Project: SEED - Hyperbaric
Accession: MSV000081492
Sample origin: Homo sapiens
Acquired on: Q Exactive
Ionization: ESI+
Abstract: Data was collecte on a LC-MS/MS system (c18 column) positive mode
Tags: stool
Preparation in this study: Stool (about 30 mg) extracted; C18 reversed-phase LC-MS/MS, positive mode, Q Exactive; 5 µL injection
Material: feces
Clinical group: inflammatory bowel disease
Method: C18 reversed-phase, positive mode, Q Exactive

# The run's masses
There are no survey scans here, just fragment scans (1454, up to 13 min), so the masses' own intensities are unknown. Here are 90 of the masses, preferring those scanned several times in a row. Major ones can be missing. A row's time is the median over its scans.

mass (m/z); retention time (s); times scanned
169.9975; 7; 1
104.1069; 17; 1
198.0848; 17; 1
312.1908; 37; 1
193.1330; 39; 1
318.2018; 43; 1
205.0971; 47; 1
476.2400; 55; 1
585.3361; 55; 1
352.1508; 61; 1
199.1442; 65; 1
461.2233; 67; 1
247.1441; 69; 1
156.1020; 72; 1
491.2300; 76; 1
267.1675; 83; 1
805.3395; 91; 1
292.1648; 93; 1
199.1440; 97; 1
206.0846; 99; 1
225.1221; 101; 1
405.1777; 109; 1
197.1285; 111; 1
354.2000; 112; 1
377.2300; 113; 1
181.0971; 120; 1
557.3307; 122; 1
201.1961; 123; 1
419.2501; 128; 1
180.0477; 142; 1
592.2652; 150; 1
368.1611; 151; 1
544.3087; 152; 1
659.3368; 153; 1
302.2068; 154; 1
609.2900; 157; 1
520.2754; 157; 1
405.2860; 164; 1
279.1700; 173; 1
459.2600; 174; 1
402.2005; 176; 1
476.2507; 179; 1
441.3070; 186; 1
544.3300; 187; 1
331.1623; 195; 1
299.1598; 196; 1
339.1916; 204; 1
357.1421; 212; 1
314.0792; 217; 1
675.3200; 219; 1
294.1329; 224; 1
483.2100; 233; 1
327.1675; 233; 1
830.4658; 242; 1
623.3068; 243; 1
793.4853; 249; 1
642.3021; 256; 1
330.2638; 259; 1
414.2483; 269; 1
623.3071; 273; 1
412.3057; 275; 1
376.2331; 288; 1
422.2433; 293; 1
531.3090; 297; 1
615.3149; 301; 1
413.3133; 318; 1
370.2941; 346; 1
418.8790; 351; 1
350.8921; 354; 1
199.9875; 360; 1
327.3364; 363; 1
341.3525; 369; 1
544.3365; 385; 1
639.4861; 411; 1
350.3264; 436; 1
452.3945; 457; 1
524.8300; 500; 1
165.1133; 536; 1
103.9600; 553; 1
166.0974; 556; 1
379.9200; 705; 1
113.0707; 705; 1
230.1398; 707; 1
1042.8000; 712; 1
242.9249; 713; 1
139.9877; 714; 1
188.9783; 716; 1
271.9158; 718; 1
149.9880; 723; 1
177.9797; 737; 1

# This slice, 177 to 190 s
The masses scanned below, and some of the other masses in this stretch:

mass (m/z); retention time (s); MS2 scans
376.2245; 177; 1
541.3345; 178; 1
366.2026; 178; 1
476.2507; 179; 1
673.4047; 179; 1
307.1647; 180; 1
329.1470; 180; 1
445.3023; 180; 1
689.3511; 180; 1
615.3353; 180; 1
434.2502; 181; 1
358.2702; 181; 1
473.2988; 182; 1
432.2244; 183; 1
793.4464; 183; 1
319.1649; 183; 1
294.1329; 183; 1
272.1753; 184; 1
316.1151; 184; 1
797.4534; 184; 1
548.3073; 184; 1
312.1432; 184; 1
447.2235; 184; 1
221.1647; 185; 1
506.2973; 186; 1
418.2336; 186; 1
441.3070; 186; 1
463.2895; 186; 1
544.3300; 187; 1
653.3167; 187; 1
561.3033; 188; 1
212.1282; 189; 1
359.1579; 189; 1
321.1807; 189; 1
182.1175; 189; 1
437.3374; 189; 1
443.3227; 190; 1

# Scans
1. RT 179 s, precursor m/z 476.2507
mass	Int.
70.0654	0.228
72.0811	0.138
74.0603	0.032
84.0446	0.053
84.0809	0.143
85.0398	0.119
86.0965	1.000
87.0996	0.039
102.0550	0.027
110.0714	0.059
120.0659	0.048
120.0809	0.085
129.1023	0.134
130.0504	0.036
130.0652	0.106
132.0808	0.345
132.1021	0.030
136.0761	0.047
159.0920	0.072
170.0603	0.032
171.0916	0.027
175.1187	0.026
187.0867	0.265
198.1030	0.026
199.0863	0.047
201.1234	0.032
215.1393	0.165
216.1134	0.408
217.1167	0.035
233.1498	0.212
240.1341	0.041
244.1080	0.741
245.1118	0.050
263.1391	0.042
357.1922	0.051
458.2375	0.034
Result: Likely formula C23H33N5O6 ([M+H]+, ion C23H34N5O6+). (p = 0.95). Class: Polypeptides.
Annotated peaks: m/z 357.1922 C19H25N4O3+; m/z 263.1391 C14H19N2O3+; m/z 244.1080 C13H14N3O2+; m/z 240.1341 C11H18N3O3+; m/z 233.1498 C10H21N2O4+; m/z 216.1134 C12H14N3O+; m/z 215.1393 C10H19N2O3+; m/z 199.0863 C12H11N2O+; m/z 187.0867 C11H11N2O+; m/z 159.0920 C10H11N2+; m/z 136.0761 C8H10NO+; m/z 132.0808 C9H10N+; m/z 130.0652 C9H8N+; m/z 129.1023 C6H13N2O+; m/z 120.0809 C8H10N+; m/z 120.0659 C4H10NO3+; m/z 110.0714 C5H8N3+; m/z 86.0965 C5H12N+; m/z 85.0398 C3H5N2O+; m/z 84.0809 C5H10N+; m/z 84.0446 C4H6NO+; m/z 72.0811 C4H10N+; m/z 70.0654 C4H8N+
Candidates for C23H33N5O6 [M+H]+, with the chance of each: CC(C)CC(NC(=O)C(NC(=O)C(Cc1c[nH]c2ccccc12)NC(=O)CN)C(C)O)C(=O)O (10%); CC(C)CC(NC(=O)C(Cc1c[nH]c2ccccc12)NC(=O)CN)C(=O)NC(C(=O)O)C(C)O (in silico) (9%); not listed (81%)

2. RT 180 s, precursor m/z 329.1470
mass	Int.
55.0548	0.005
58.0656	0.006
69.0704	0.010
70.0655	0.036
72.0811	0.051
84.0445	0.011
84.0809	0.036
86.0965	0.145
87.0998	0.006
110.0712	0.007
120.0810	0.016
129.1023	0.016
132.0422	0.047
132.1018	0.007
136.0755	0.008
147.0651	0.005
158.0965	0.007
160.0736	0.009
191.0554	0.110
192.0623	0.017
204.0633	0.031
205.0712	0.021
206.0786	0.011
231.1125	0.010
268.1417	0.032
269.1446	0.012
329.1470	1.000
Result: Ion formula probably C16H22N2NaO4+. (p = 0.68).
Annotated peaks: m/z 329.1470 C16H22N2NaO4+ (precursor); m/z 268.1417 C13H20N2O4+•; m/z 231.1125 C13H15N2O2+ (C3H7NaO2 lost); m/z 206.0786 C9H13NNaO3+; m/z 205.0712 C9H12NNaO3+•; m/z 204.0633 C9H11NNaO3+; m/z 192.0623 C8H11NNaO3+; m/z 191.0554 C8H10NNaO3+•; m/z 160.0736 C8H11NNaO+; m/z 158.0965 C11H12N+; m/z 136.0755 C8H10NO+; m/z 132.1018 C6H14NO2+; m/z 132.0422 C6H7NNaO+; m/z 129.1023 C6H13N2O+; m/z 120.0810 C8H10N+; m/z 86.0965 C5H12N+; m/z 84.0809 C5H10N+; m/z 84.0445 C4H6NO+; m/z 72.0811 C4H10N+; m/z 70.0655 C4H8N+; m/z 69.0704 C5H9+; m/z 58.0656 C3H8N+

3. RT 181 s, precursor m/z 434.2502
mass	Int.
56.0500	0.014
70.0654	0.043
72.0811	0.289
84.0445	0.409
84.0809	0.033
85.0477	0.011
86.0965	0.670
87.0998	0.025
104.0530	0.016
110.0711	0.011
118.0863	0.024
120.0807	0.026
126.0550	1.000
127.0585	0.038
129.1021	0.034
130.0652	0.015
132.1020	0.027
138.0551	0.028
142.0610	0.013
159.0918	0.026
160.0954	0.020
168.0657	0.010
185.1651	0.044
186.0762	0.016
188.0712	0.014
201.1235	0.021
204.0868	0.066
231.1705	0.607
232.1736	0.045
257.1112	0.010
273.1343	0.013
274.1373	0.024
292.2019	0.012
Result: Likely formula C19H35N3O8 ([M+H]+, ion C19H36N3O8+). (p = 0.88).
Annotated peaks: m/z 231.1705 C11H23N2O3+; m/z 204.0868 C8H14NO5+; m/z 185.1651 C10H21N2O+; m/z 126.0550 C6H8NO2+; m/z 86.0965 C5H12N+; m/z 84.0445 C4H6NO+; m/z 72.0811 C4H10N+; m/z 70.0654 C4H8N+

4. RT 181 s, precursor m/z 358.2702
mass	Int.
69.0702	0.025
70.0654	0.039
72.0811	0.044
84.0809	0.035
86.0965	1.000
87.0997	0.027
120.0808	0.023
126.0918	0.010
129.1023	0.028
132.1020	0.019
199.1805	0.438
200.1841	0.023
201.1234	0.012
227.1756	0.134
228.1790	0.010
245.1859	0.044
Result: Likely formula C18H35N3O4 ([M+H]+, ion C18H36N3O4+). (p = 0.99).
Annotated peaks: m/z 245.1859 C12H25N2O3+; m/z 227.1756 C12H23N2O2+; m/z 199.1805 C11H23N2O+; m/z 86.0965 C5H12N+; m/z 72.0811 C4H10N+
Candidates for C18H35N3O4 [M+H]+, with the chance of each: Leu-leu-leu, CC(C)CC(N)C(=O)NC(CC(C)C)C(=O)NC(CC(C)C)C(=O)O (15%); Ile-Ile-Ile, CCC(C)C(N)C(=O)NC(C(=O)NC(C(=O)O)C(C)CC)C(C)CC (4%); not listed (81%)

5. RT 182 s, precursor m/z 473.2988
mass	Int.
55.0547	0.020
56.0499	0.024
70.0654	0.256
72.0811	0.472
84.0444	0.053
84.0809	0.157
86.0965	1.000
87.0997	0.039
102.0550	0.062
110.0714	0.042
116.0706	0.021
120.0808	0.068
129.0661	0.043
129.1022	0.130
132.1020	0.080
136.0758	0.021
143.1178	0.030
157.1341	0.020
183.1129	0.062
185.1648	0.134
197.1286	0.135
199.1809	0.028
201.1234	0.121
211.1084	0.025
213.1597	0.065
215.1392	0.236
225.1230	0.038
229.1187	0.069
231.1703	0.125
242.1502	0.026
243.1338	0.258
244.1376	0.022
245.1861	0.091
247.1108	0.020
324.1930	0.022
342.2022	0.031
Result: Likely formula C22H40N4O7 ([M+H]+, ion C22H41N4O7+). (p = 0.72).
Annotated peaks: m/z 245.1861 C12H25N2O3+; m/z 243.1338 C11H19N2O4+; m/z 231.1703 C11H23N2O3+; m/z 229.1187 C10H17N2O4+; m/z 215.1392 C10H19N2O3+; m/z 213.1597 C11H21N2O2+; m/z 201.1234 C9H17N2O3+; m/z 197.1286 C10H17N2O2+; m/z 185.1648 C10H21N2O+; m/z 183.1129 C9H15N2O2+; m/z 132.1020 C6H14NO2+; m/z 129.1022 C6H13N2O+; m/z 129.0661 C5H9N2O2+; m/z 120.0808 C8H10N+; m/z 110.0714 C5H8N3+; m/z 102.0550 C4H8NO2+; m/z 86.0965 C5H12N+; m/z 84.0809 C5H10N+; m/z 84.0444 C4H6NO+; m/z 72.0811 C4H10N+; m/z 70.0654 C4H8N+

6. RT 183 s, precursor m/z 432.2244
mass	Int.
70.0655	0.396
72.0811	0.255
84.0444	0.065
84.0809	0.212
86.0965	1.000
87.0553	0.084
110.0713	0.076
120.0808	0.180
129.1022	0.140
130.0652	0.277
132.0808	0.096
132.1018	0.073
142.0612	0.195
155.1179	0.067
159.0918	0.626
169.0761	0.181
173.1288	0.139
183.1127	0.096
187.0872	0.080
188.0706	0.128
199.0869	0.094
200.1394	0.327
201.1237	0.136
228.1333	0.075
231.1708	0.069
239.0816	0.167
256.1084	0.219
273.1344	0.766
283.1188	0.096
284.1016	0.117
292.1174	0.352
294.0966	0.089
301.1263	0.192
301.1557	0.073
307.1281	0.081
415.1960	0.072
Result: [M+H]+ of C21H29N5O5; a weak lead is CC(C)CC(NC(=O)C(Cc1c[nH]c2ccccc12)NC(=O)C(N)CC(N)=O)C(=O)O or something close to it. (p = 0.51). Class: Polypeptides.
Annotated peaks: m/z 415.1960 C21H27N4O5+ (NH3 lost); m/z 307.1281 C15H19N2O5+; m/z 301.1557 C17H21N2O3+; m/z 292.1174 C15H18NO5+; m/z 283.1188 C15H15N4O2+; m/z 273.1344 C14H17N4O2+; m/z 256.1084 C14H14N3O2+; m/z 239.0816 C14H11N2O2+; m/z 231.1708 C11H23N2O3+; m/z 228.1333 C10H18N3O3+; m/z 201.1237 C9H17N2O3+; m/z 200.1394 C9H18N3O2+; m/z 199.0869 C12H11N2O+; m/z 188.0706 C11H10NO2+; m/z 187.0872 C11H11N2O+; m/z 183.1127 C9H15N2O2+; m/z 173.1288 C8H17N2O2+; m/z 169.0761 C11H9N2+; m/z 159.0918 C10H11N2+; m/z 155.1179 C8H15N2O+; m/z 142.0612 C5H8N3O2+; m/z 132.1018 C6H14NO2+; m/z 132.0808 C9H10N+; m/z 130.0652 C9H8N+; m/z 129.1022 C6H13N2O+; m/z 120.0808 C8H10N+; m/z 110.0713 C5H8N3+; m/z 87.0553 C3H7N2O+; m/z 86.0965 C5H12N+; m/z 84.0809 C5H10N+; m/z 84.0444 C4H6NO+; m/z 72.0811 C4H10N+; m/z 70.0655 C4H8N+

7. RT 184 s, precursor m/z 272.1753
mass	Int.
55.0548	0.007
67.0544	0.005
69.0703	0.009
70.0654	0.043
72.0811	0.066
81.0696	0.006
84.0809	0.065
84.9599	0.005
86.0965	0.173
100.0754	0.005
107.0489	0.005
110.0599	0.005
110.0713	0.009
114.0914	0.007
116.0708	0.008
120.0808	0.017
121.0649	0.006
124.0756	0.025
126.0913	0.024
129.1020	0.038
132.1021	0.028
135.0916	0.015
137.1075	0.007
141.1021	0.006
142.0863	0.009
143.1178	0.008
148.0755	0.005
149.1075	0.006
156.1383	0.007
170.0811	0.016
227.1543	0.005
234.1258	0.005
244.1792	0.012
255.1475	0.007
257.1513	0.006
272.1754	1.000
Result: Ion formula probably C16H22N3O+. (p = 0.53).
Annotated peaks: m/z 272.1754 C16H22N3O+ (precursor); m/z 143.1178 C7H15N2O+; m/z 135.0916 C8H11N2+; m/z 129.1020 C6H13N2O+; m/z 126.0913 C7H12NO+; m/z 124.0756 C7H10NO+; m/z 120.0808 C8H10N+; m/z 110.0713 C5H8N3+; m/z 86.0965 C5H12N+; m/z 84.0809 C5H10N+; m/z 72.0811 C4H10N+; m/z 70.0654 C4H8N+; m/z 69.0703 C5H9+; m/z 55.0548 C4H7+

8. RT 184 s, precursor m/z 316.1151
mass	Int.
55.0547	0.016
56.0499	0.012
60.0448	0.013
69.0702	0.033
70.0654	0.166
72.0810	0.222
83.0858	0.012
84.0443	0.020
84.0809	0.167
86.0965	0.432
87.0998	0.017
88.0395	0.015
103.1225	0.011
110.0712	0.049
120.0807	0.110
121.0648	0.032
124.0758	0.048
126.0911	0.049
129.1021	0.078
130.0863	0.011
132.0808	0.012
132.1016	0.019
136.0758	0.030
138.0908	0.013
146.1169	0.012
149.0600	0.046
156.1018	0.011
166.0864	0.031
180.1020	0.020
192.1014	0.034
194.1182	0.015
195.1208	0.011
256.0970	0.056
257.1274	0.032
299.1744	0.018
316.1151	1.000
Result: Ion formula probably C15H19NNaO5+. (p = 0.53).
Annotated peaks: m/z 316.1151 C15H19NNaO5+ (precursor); m/z 256.0970 C15H14NO3+; m/z 192.1014 C11H14NO2+; m/z 180.1020 C10H14NO2+; m/z 166.0864 C9H12NO2+; m/z 149.0600 C9H9O2+; m/z 136.0758 C8H10NO+; m/z 132.1016 C6H14NO2+; m/z 126.0911 C7H12NO+; m/z 124.0758 C7H10NO+; m/z 121.0648 C8H9O+; m/z 120.0807 C8H10N+; m/z 86.0965 C5H12N+; m/z 84.0809 C5H10N+; m/z 84.0443 C4H6NO+; m/z 72.0810 C4H10N+; m/z 70.0654 C4H8N+; m/z 69.0702 C5H9+

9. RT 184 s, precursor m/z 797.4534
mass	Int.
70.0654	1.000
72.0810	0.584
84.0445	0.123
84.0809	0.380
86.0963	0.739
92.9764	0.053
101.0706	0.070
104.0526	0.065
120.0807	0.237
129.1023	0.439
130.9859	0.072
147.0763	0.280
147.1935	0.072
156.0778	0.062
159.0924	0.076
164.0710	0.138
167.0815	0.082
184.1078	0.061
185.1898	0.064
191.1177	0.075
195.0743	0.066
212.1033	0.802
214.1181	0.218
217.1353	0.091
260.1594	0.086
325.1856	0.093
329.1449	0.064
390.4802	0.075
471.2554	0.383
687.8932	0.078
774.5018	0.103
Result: Likely formula C35H60N10O11 ([M+H]+, ion C35H61N10O11+). (p = 0.73).
Annotated peaks: m/z 214.1181 C9H16N3O3+; m/z 212.1033 C9H14N3O3+; m/z 191.1177 C11H15N2O+; m/z 185.1898 C12H25O+; m/z 184.1078 C8H14N3O2+; m/z 167.0815 C8H11N2O2+; m/z 164.0710 C9H10NO2+; m/z 159.0924 C10H11N2+; m/z 147.0763 C5H11N2O3+; m/z 129.1023 C6H13N2O+; m/z 120.0807 C8H10N+; m/z 101.0706 C4H9N2O+; m/z 86.0963 C5H12N+; m/z 84.0809 C5H10N+; m/z 84.0445 C4H6NO+; m/z 72.0810 C4H10N+; m/z 70.0654 C4H8N+

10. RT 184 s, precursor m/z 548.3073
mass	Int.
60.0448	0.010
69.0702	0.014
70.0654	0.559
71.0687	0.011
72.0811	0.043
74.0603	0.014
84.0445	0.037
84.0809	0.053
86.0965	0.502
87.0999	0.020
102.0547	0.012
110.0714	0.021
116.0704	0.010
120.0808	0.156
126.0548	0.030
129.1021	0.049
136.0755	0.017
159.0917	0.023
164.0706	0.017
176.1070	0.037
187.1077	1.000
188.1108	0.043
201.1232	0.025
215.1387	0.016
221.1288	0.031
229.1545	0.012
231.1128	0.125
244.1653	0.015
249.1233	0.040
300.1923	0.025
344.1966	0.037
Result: Fragments with one fitting formula: 120.0808 C8H10N+, 86.0965 C5H12N+, 84.0809 C5H10N+, 70.0654 C4H8N+. Formula: undetermined. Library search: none.

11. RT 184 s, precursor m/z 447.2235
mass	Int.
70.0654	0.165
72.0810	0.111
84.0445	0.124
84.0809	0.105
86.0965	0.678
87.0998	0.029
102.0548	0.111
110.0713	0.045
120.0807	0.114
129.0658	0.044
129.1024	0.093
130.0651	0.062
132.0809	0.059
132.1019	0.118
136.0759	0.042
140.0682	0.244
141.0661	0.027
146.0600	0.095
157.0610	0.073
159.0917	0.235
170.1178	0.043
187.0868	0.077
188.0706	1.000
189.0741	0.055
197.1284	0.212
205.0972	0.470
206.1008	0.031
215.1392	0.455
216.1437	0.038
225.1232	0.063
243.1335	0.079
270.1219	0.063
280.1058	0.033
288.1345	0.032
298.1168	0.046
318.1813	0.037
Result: [M+H]+ of C22H30N4O6; a weak lead is CCC(C)C(NC(=O)C(N)CCC(=O)O)C(=O)NC(Cc1c[nH]c2ccccc12)C(=O)O or something close to it. (p = 0.52). Class: Polypeptides.
Annotated peaks: m/z 243.1335 C11H19N2O4+; m/z 225.1232 C11H17N2O3+; m/z 215.1392 C10H19N2O3+; m/z 205.0972 C11H13N2O2+; m/z 197.1284 C10H17N2O2+; m/z 188.0706 C11H10NO2+; m/z 187.0868 C11H11N2O+; m/z 170.1178 C9H16NO2+; m/z 159.0917 C10H11N2+; m/z 157.0610 C6H9N2O3+; m/z 146.0600 C9H8NO+; m/z 136.0759 C8H10NO+; m/z 132.1019 C6H14NO2+; m/z 132.0809 C9H10N+; m/z 130.0651 C9H8N+; m/z 129.1024 C6H13N2O+; m/z 129.0658 C5H9N2O2+; m/z 120.0807 C8H10N+; m/z 110.0713 C5H8N3+; m/z 102.0548 C4H8NO2+; m/z 86.0965 C5H12N+; m/z 84.0809 C5H10N+; m/z 84.0445 C4H6NO+; m/z 72.0810 C4H10N+; m/z 70.0654 C4H8N+

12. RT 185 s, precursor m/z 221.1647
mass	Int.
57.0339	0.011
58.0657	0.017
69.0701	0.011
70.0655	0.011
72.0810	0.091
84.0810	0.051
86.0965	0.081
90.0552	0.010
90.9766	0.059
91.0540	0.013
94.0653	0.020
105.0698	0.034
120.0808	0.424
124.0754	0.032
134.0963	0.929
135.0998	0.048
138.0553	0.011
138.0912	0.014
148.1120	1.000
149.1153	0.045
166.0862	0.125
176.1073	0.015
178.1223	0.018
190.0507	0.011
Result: Ion formula probably C13H21N2O+. The call may need more than this one scan. (p = 0.81).
Annotated peaks: m/z 148.1120 C10H14N+ (C3H7NO lost); m/z 134.0963 C9H12N+ (C4H9NO lost); m/z 120.0808 C8H10N+; m/z 86.0965 C5H12N+; m/z 84.0810 C5H10N+; m/z 72.0810 C4H10N+

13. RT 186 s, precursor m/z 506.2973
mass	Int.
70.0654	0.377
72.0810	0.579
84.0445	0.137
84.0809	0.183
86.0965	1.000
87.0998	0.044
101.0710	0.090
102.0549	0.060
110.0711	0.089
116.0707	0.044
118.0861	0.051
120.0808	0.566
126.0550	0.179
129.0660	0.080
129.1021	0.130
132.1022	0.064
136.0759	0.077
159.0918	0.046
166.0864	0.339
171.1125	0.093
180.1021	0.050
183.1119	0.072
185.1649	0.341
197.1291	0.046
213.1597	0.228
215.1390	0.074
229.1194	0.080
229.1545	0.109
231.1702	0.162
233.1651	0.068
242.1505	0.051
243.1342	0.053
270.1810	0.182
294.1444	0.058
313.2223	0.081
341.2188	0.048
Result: Likely formula C25H39N5O6 ([M+H]+, ion C25H40N5O6+). (p = 0.83).
Annotated peaks: m/z 341.2188 C16H29N4O4+; m/z 313.2223 C15H29N4O3+; m/z 294.1444 C14H20N3O4+; m/z 270.1810 C13H24N3O3+; m/z 243.1342 C11H19N2O4+; m/z 242.1505 C11H20N3O3+; m/z 233.1651 C14H21N2O+; m/z 231.1702 C11H23N2O3+; m/z 229.1545 C11H21N2O3+; m/z 215.1390 C10H19N2O3+; m/z 213.1597 C11H21N2O2+; m/z 197.1291 C10H17N2O2+; m/z 185.1649 C10H21N2O+; m/z 183.1119 C9H15N2O2+; m/z 180.1021 C10H14NO2+; m/z 171.1125 C8H15N2O2+; m/z 166.0864 C9H12NO2+; m/z 159.0918 C10H11N2+; m/z 136.0759 C8H10NO+; m/z 132.1022 C6H14NO2+; m/z 129.1021 C6H13N2O+; m/z 129.0660 C5H9N2O2+; m/z 126.0550 C6H8NO2+; m/z 120.0808 C8H10N+; m/z 118.0861 C5H12NO2+; m/z 116.0707 C5H10NO2+; m/z 110.0711 C5H8N3+; m/z 102.0549 C4H8NO2+; m/z 101.0710 C4H9N2O+; m/z 86.0965 C5H12N+; m/z 84.0809 C5H10N+; m/z 84.0445 C4H6NO+; m/z 72.0810 C4H10N+; m/z 70.0654 C4H8N+

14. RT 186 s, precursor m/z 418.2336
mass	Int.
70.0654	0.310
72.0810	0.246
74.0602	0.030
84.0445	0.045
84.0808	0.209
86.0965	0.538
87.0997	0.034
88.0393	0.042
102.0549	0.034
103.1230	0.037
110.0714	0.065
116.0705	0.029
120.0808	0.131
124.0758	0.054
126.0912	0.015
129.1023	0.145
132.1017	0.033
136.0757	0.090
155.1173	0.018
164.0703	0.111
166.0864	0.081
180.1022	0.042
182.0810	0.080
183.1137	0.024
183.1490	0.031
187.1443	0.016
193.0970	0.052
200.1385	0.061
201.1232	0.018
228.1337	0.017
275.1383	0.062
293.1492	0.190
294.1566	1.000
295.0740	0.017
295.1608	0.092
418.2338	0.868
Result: Candidate ion formulas, none certain: C22H32N3O5+, score 0.63. If right, neutral C22H31N3O5, [M+H]+. Under C22H32N3O5+: fragment formulas: 293.1492 C15H21N2O4+, 275.1383 C15H19N2O3+, 200.1385 C9H18N3O2+, 193.0970 C10H13N2O2+, 182.0810 C9H12NO3+, 180.1022 C10H14NO2+, 166.0864 C9H12NO2+, 164.0703 C9H10NO2+, 136.0757 C8H10NO+, 129.1023 C6H13N2O+, 124.0758 C7H10NO+, 120.0808 C8H10N+, 110.0714 C5H8N3+, 88.0393 C3H6NO2+, 86.0965 C5H12N+, 84.0808 C5H10N+, 84.0445 C4H6NO+, 72.0810 C4H10N+, 70.0654 C4H8N+. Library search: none.

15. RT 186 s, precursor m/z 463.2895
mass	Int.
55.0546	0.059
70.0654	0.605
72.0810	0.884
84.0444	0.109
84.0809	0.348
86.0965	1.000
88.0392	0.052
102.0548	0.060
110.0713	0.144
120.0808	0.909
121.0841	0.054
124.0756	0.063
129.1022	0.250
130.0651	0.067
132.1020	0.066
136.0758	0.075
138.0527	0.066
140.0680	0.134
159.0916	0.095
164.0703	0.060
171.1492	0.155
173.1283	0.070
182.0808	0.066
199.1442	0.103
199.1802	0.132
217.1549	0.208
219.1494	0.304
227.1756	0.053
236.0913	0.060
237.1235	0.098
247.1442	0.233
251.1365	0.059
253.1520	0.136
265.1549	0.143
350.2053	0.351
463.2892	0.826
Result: Likely formula C22H40N4O5 ([M+Na]+, ion C22H40N4NaO5+). (p = 0.70).
Annotated peaks: m/z 463.2892 C22H40N4NaO5+ (precursor); m/z 350.2053 C16H29N3NaO4+; m/z 265.1549 C14H21N2O3+; m/z 253.1520 C11H22N2NaO3+; m/z 251.1365 C11H20N2NaO3+; m/z 247.1442 C14H19N2O2+; m/z 237.1235 C12H17N2O3+; m/z 236.0913 C12H14NO4+; m/z 227.1756 C12H23N2O2+; m/z 219.1494 C13H19N2O+; m/z 217.1549 C10H21N2O3+; m/z 199.1802 C11H23N2O+; m/z 199.1442 C10H19N2O2+; m/z 182.0808 C9H12NO3+; m/z 173.1283 C8H17N2O2+; m/z 171.1492 C9H19N2O+; m/z 164.0703 C9H10NO2+; m/z 159.0916 C10H11N2+; m/z 140.0680 C5H11NNaO2+; m/z 138.0527 C5H9NNaO2+; m/z 136.0758 C8H10NO+; m/z 132.1020 C6H14NO2+; m/z 130.0651 C9H8N+; m/z 129.1022 C6H13N2O+; m/z 124.0756 C7H10NO+; m/z 120.0808 C8H10N+; m/z 110.0713 C5H8N3+; m/z 102.0548 C4H8NO2+; m/z 88.0392 C3H6NO2+; m/z 86.0965 C5H12N+; m/z 84.0809 C5H10N+; m/z 84.0444 C4H6NO+; m/z 72.0810 C4H10N+; m/z 70.0654 C4H8N+; m/z 55.0546 C4H7+

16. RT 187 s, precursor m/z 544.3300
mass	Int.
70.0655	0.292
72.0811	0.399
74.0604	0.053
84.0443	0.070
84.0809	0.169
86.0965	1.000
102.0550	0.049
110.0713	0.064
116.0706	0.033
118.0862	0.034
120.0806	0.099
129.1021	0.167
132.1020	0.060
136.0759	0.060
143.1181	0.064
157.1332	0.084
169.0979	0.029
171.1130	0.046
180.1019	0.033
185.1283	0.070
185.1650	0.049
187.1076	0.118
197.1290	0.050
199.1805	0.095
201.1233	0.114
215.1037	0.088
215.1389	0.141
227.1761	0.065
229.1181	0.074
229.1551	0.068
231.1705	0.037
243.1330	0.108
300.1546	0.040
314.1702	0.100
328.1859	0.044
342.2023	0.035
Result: Fragments with one fitting formula: 143.1181 C7H15N2O+, 136.0759 C8H10NO+, 132.1020 C6H14NO2+, 129.1021 C6H13N2O+, 120.0806 C8H10N+, 110.0713 C5H8N3+, 86.0965 C5H12N+, 84.0809 C5H10N+, 84.0443 C4H6NO+, 74.0604 C3H8NO+, 72.0811 C4H10N+, 70.0655 C4H8N+. Formula: undetermined. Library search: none.

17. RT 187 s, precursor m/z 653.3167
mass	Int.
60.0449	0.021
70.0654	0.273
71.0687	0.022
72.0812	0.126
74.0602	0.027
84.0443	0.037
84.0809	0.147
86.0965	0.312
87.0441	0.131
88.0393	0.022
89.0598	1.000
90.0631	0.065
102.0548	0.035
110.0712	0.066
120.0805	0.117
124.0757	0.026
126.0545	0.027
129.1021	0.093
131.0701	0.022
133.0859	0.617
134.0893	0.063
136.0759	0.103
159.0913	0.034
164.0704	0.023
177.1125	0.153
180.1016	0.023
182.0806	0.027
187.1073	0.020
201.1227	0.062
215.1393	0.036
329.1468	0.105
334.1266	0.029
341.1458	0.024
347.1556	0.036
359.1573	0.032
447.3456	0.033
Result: Fragments with one fitting formula: 136.0759 C8H10NO+, 133.0859 C6H13O3+, 129.1021 C6H13N2O+, 120.0805 C8H10N+, 110.0712 C5H8N3+, 89.0598 C4H9O2+, 87.0441 C4H7O2+, 86.0965 C5H12N+, 84.0809 C5H10N+, 72.0812 C4H10N+, 70.0654 C4H8N+. Formula: undetermined. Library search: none.

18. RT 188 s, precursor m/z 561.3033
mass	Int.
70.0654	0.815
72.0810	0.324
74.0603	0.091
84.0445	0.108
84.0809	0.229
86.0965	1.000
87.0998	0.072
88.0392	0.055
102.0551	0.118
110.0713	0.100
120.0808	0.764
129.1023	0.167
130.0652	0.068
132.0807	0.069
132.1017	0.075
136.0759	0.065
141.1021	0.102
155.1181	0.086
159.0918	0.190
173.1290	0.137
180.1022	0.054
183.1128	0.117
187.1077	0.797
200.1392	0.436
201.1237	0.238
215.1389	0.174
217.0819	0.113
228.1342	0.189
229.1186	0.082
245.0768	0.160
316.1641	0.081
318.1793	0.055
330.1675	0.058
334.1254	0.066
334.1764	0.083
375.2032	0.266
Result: Fragments with one fitting formula: 159.0918 C10H11N2+, 155.1181 C8H15N2O+, 141.1021 C7H13N2O+, 136.0759 C8H10NO+, 132.1017 C6H14NO2+, 132.0807 C9H10N+, 130.0652 C9H8N+, 129.1023 C6H13N2O+, 120.0808 C8H10N+, 110.0713 C5H8N3+, 102.0551 C4H8NO2+, 88.0392 C3H6NO2+, 86.0965 C5H12N+, 84.0809 C5H10N+, 84.0445 C4H6NO+, 74.0603 C3H8NO+, 72.0810 C4H10N+, 70.0654 C4H8N+. Candidate ion formulas, none certain: C27H41N6O7+, score 0.11. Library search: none.

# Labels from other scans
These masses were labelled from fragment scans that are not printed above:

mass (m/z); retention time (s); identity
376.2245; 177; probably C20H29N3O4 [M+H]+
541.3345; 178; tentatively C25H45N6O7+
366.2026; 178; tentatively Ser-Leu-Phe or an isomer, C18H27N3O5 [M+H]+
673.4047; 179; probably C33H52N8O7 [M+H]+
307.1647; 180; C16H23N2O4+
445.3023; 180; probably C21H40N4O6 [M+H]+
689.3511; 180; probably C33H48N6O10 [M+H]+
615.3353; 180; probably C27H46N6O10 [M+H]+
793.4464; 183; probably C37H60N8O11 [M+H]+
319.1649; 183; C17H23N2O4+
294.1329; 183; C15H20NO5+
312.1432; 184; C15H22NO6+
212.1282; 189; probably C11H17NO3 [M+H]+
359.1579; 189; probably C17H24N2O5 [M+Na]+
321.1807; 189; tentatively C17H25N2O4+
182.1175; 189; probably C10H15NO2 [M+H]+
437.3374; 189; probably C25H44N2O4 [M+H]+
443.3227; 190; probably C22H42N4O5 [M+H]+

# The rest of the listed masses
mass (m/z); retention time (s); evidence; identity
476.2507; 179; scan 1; probably C23H33N5O6 [M+H]+
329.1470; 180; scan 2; tentatively C16H22N2NaO4+
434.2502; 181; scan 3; probably C19H35N3O8 [M+H]+
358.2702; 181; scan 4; probably C18H35N3O4 [M+H]+
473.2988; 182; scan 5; probably C22H40N4O7 [M+H]+
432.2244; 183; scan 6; tentatively CC(C)CC(NC(=O)C(Cc1c[nH]c2ccccc12)NC(=O)C(N)CC(N)=O)C(=O)O or an isomer, C21H29N5O5 [M+H]+
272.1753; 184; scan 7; tentatively C16H22N3O+
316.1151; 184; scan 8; tentatively C15H19NNaO5+
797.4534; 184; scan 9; probably C35H60N10O11 [M+H]+
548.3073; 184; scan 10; unknown
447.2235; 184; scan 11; tentatively CCC(C)C(NC(=O)C(N)CCC(=O)O)C(=O)NC(Cc1c[nH]c2ccccc12)C(=O)O or an isomer, C22H30N4O6 [M+H]+
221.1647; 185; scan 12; tentatively C13H21N2O+
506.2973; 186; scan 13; probably C25H39N5O6 [M+H]+
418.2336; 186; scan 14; unknown
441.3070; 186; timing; probably [M+H]+ of the molecule that gives 463.2895 (C22H40N4O5)
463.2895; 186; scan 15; probably C22H40N4O5 [M+Na]+
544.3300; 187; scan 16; unknown
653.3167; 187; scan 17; unknown
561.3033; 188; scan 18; unknown

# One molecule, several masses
- At 186 s, 2 masses probably come from one molecule, C22H40N4O5: 463.2895 [M+Na]+ and 441.3070 [M+H]+.